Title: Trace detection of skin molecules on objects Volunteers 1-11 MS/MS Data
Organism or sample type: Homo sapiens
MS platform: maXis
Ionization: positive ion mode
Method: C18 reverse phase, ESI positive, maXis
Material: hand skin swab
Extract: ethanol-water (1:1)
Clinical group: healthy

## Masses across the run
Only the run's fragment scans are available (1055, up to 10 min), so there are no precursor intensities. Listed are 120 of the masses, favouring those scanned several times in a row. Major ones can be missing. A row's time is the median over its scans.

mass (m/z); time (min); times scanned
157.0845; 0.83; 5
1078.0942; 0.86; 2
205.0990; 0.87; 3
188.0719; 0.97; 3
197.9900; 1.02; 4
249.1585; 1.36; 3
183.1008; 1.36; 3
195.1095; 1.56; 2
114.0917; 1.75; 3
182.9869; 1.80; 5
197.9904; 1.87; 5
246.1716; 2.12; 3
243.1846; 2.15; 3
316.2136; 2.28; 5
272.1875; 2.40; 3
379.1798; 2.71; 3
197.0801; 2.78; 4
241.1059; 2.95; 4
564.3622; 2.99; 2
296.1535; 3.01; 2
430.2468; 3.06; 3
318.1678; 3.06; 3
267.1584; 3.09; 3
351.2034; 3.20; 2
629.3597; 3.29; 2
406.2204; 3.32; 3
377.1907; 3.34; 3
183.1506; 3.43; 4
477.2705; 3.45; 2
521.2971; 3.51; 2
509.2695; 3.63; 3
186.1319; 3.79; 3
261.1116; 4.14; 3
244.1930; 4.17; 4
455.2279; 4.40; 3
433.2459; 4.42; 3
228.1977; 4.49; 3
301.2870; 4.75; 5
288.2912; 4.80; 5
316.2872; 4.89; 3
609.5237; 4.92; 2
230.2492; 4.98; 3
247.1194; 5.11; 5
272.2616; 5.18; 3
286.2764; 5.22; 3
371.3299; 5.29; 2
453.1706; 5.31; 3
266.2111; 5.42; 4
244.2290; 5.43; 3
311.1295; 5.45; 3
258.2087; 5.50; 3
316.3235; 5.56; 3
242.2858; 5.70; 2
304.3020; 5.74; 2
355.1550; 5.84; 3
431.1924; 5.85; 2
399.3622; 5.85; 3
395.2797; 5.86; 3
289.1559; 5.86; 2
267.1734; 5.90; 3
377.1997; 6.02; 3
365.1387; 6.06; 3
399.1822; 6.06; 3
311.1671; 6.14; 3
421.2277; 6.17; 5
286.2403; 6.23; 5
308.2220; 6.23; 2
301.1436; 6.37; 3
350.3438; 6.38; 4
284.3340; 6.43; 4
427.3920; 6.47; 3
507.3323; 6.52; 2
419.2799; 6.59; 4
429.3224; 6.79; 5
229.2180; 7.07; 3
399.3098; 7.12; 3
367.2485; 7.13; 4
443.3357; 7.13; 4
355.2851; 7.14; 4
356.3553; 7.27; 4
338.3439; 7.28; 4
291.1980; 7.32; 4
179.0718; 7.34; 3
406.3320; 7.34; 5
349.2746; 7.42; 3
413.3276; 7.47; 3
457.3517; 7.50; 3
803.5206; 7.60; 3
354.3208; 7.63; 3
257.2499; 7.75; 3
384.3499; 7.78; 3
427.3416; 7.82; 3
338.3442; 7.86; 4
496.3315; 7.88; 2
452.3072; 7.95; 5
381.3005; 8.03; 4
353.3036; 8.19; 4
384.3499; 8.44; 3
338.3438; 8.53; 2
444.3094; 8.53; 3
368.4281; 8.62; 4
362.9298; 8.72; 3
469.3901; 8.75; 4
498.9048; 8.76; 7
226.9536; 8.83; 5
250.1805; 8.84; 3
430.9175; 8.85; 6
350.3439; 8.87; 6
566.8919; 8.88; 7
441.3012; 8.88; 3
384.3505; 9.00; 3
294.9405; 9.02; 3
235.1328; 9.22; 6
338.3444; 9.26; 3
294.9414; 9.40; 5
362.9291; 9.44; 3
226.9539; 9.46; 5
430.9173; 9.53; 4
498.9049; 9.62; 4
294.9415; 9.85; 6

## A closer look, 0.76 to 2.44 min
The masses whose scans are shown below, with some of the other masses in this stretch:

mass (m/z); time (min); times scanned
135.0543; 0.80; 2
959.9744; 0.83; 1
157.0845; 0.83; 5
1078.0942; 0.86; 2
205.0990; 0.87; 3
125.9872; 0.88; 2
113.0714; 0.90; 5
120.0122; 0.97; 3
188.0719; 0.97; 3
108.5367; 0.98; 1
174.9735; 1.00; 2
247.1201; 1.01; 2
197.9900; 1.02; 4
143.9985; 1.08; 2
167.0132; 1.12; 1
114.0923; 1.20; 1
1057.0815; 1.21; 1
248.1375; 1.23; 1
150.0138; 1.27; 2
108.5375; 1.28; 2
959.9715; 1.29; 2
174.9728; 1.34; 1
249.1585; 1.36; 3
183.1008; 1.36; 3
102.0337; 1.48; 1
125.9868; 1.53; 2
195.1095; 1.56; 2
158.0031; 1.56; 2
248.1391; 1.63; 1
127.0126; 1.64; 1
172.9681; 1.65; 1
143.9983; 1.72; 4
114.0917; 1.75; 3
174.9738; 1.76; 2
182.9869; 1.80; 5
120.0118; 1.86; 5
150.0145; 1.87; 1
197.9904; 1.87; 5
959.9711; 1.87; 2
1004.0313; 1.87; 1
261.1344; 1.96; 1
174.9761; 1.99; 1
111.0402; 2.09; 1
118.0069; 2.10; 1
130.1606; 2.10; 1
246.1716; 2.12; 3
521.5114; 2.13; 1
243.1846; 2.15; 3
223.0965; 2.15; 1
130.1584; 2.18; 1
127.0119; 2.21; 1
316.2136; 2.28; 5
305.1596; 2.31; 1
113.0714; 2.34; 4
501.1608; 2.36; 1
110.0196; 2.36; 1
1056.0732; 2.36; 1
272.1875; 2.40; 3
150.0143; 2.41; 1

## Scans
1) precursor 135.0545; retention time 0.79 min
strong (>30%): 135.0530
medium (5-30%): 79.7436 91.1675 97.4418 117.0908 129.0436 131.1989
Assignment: Composition C5H8N2NaO+; not identified further. Another ion of the same compound would help confirm this.

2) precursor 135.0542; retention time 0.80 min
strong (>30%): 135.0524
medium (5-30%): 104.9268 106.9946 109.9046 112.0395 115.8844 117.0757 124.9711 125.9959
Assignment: Composition C5H8N2NaO+; not identified further. Another ion of the same compound would help confirm this.

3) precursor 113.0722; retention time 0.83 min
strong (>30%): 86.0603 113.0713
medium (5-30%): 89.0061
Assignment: Losses from the precursor: HCN to 86.0603. Likely formula C5H8N2O ([M+H]+, ion C5H9N2O+). Estimated probability 0.89.

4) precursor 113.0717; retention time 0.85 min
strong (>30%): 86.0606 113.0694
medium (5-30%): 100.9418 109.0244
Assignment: Composition C5H9N2O+; not identified further. Estimated probability 0.93.

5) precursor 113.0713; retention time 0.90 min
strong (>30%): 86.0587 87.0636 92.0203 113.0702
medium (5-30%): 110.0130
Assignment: Losses from the precursor: HCN to 86.0587. Best ion formula, uncertain: C5H9N2O+. A better scan would help confirm this.

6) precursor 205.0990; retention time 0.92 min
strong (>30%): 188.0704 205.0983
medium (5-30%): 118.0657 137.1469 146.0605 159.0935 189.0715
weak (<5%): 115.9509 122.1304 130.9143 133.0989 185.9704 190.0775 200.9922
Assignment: Losses from the precursor: NH3 to 188.0704. Likely Tryptophan, NC(Cc1c[nH]c2ccccc12)C(=O)O (C11H12N2O2, [M+H]+). Estimated probability 0.72. Likely class: Indoles and derivatives. A better scan would help confirm this.
Possible structures for C11H12N2O2 [M+H]+ (probability): Tryptophan, NC(Cc1c[nH]c2ccccc12)C(=O)O (0.72) | none of these (0.28)

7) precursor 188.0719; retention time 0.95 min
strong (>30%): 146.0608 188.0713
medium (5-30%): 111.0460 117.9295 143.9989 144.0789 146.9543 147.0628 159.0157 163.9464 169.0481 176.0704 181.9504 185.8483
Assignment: Losses from the precursor: C2H2O to 146.0608. Best ion formula, uncertain: C11H10NO2+. Some main peaks are unassigned, so the spectrum may be mixed.

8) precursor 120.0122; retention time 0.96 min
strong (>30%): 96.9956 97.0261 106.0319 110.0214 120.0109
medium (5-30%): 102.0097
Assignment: Best ion formula, uncertain: C3H6NO2S+. A better scan would help confirm this. Some main peaks are unassigned, so the spectrum may be mixed.

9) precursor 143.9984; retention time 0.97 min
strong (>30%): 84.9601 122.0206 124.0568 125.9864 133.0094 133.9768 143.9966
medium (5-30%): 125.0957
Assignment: Reads as inorganic or metal-containing ion. A better scan would help confirm this. Estimated probability 0.63.

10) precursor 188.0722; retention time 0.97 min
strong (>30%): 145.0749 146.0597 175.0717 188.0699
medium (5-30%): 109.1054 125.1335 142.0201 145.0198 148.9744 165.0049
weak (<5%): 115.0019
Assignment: Losses from the precursor: C2H2O to 146.0597. Best ion formula, uncertain: C11H10NO2+. Some main peaks are unassigned, so the spectrum may be mixed.

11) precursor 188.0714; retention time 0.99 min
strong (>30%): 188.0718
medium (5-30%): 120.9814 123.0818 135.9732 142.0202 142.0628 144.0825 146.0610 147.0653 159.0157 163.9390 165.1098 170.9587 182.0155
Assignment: Composition C11H10NO2+; not identified further. A better scan would help confirm this. Some main peaks are unassigned, so the spectrum may be mixed.

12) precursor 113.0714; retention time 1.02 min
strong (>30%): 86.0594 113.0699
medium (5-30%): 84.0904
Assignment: Losses from the precursor: HCN to 86.0594. Likely formula C5H8N2O ([M+H]+, ion C5H9N2O+). A better scan would help confirm this. Estimated probability 0.75.
Possible structures for C5H8N2O [M+H]+ (probability): morpholine-3-carbonitrile, N#CC1COCCN1 (0.12) | none of these (0.88)

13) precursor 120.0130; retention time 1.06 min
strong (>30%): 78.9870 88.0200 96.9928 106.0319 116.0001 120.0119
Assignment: Best ion formula, uncertain: C3H6NO2S+. A better scan would help confirm this. Some main peaks are unassigned, so the spectrum may be mixed.

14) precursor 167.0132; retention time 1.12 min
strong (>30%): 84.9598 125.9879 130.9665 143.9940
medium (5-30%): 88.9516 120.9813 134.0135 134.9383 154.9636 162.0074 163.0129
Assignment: Probably not a sample metabolite as such: calcium adduct ion, CaC5H7N2O2+. A better scan would help confirm this. Estimated probability 0.75.

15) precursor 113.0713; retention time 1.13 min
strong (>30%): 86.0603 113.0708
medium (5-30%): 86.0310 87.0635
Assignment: Losses from the precursor: HCN to 86.0603. Likely formula C5H8N2O ([M+H]+, ion C5H9N2O+). Estimated probability 0.87.

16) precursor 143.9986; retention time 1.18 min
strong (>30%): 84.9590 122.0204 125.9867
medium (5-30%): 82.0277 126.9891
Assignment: Reads as inorganic or metal-containing ion. A better scan would help confirm this. Estimated probability 0.64.

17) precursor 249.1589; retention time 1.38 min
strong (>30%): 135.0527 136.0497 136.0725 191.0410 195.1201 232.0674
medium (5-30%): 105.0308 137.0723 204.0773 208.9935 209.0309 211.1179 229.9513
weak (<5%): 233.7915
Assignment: Best ion formula, uncertain: C12H22N2NaO2+. A better scan would help confirm this. Some main peaks are unassigned, so the spectrum may be mixed.

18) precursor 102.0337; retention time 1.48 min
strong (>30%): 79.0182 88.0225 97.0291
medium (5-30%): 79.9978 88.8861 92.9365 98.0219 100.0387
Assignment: Formula: undetermined. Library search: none.

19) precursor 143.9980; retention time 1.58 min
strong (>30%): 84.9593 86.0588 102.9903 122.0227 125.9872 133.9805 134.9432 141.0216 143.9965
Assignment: Reads as inorganic or metal-containing ion. A better scan would help confirm this. Estimated probability 0.69.

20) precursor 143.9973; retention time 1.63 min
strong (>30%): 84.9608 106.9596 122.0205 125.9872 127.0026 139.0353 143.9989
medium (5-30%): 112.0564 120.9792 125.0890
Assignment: Reads as inorganic or metal-containing ion. A better scan would help confirm this. Estimated probability 0.58.

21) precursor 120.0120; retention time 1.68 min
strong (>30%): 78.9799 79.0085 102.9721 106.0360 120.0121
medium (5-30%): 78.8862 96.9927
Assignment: Best ion formula, uncertain: C3H6NO2S+. A better scan would help confirm this.

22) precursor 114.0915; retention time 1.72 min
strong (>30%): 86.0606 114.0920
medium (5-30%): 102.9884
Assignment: Likely formula C6H11NO ([M+H]+, ion C6H12NO+). Estimated probability 0.71.

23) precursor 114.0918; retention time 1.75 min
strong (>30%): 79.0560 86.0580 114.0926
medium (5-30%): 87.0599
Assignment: Best ion formula, uncertain: C6H12NO+. A better scan would help confirm this.

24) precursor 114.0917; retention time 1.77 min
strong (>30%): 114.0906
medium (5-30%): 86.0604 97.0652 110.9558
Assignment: Losses from the precursor: NH3 to 97.0652, C2H4 to 86.0604. Likely formula C6H11NO ([M+H]+, ion C6H12NO+). Estimated probability 0.80.
Possible structures for C6H11NO [M+H]+ (probability): 1-Ethyl-2-pyrrolidinone, CCN1CCCC1=O (0.18) | none of these (0.82)

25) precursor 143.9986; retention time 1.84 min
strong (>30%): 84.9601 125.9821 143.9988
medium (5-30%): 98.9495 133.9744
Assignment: Reads as inorganic or metal-containing ion. A better scan would help confirm this. Estimated probability 0.53.

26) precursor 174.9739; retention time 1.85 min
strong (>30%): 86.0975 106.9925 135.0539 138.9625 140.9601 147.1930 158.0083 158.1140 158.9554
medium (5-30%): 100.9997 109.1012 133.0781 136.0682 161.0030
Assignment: Formula: undetermined. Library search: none.

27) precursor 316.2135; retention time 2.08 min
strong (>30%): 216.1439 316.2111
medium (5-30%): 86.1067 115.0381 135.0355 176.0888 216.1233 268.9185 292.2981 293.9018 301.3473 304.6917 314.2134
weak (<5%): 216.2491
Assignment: Best ion formula, uncertain: C16H30NO5+. A better scan would help confirm this.

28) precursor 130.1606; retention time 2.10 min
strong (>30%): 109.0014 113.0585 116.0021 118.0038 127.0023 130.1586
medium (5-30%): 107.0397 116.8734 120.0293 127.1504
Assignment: Best ion formula, uncertain: C8H20N+. A better scan would help confirm this. Some main peaks are unassigned, so the spectrum may be mixed.

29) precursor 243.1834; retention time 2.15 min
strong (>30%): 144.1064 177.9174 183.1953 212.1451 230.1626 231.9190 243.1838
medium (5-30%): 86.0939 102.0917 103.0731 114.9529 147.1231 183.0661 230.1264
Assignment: Formula: undetermined. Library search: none.

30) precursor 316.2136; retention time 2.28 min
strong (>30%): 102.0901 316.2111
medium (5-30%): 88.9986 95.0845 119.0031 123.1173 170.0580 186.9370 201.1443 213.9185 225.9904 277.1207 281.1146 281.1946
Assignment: Best ion formula, uncertain: C16H30NO5+. A better scan would help confirm this.

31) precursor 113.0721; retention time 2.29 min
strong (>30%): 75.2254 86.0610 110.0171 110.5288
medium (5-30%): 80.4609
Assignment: Losses from the precursor: HCN to 86.0610. Composition C5H9N2O+; not identified further. A better scan would help confirm this. Some main peaks are unassigned, so the spectrum may be mixed.

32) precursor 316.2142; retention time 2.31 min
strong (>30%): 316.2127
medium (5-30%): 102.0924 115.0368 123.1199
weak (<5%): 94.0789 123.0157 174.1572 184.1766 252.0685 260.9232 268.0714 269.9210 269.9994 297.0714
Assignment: Best ion formula, uncertain: C16H30NO5+. A better scan would help confirm this. Estimated probability 0.59.
Possible structures for C16H29NO5 [M+H]+ (probability): COC(=O)CCC(=O)OCCN1C(C)(C)CC(O)CC1(C)C (0.21) | C=C(CC(=O)OC)OOCCN1C(C)(C)CC(O)CC1(C)C (0.04) | none of these (0.75)

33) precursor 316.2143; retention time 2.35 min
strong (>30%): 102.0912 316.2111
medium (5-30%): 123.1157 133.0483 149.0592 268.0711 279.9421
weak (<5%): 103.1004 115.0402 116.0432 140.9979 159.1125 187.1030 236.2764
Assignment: Best ion formula, uncertain: C16H30NO5+.

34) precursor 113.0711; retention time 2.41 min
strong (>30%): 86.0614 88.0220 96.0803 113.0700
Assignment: Best ion formula, uncertain: C5H9N2O+. A better scan would help confirm this.

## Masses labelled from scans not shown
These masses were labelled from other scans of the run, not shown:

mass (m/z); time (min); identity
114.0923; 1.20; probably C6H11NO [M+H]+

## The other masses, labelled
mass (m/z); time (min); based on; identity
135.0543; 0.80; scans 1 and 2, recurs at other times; probably C5H8N2NaO+ (perhaps background, or a peak's tail)
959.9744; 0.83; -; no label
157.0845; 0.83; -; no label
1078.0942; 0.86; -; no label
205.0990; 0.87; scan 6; likely Tryptophan, C11H12N2O2 [M+H]+
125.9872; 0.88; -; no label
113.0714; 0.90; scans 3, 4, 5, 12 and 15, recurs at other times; probably C5H8N2O [M+H]+ (perhaps background, or a peak's tail)
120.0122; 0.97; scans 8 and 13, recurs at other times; tentatively C3H6NO2S+ (the spectrum may be mixed) (perhaps background, or a peak's tail)
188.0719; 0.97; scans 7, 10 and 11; tentatively C11H10NO2+ (the spectrum may be mixed)
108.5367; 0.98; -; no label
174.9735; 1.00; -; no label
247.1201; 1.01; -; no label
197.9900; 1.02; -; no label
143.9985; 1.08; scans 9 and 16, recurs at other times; probably an inorganic or metal-containing ion (perhaps background, or a peak's tail)
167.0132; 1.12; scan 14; probably a calcium adduct ion
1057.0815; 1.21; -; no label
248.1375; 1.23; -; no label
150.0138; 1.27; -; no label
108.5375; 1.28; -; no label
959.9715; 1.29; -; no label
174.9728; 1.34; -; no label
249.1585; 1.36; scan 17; tentatively C12H22N2NaO2+ (the spectrum may be mixed)
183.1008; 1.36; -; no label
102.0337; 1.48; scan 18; no label
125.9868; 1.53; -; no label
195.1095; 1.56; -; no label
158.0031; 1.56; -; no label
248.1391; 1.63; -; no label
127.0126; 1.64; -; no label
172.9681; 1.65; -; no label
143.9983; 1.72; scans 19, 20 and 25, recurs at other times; probably an inorganic or metal-containing ion (perhaps background, or a peak's tail)
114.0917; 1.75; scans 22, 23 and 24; probably C6H11NO [M+H]+
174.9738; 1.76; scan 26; no label
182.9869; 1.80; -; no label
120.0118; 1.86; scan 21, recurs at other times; tentatively C3H6NO2S+ (perhaps background, or a peak's tail)
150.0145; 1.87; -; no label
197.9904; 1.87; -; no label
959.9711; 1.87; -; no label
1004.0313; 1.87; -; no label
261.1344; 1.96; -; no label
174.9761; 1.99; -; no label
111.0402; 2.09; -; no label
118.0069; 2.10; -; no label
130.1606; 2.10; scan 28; tentatively C8H20N+ (the spectrum may be mixed)
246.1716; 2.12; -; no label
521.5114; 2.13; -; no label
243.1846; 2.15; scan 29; no label
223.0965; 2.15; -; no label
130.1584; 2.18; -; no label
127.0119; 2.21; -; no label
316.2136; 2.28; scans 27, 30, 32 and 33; tentatively C16H30NO5+
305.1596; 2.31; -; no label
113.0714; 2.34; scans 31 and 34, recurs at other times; probably C5H9N2O+ (the spectrum may be mixed) (perhaps background, or a peak's tail)
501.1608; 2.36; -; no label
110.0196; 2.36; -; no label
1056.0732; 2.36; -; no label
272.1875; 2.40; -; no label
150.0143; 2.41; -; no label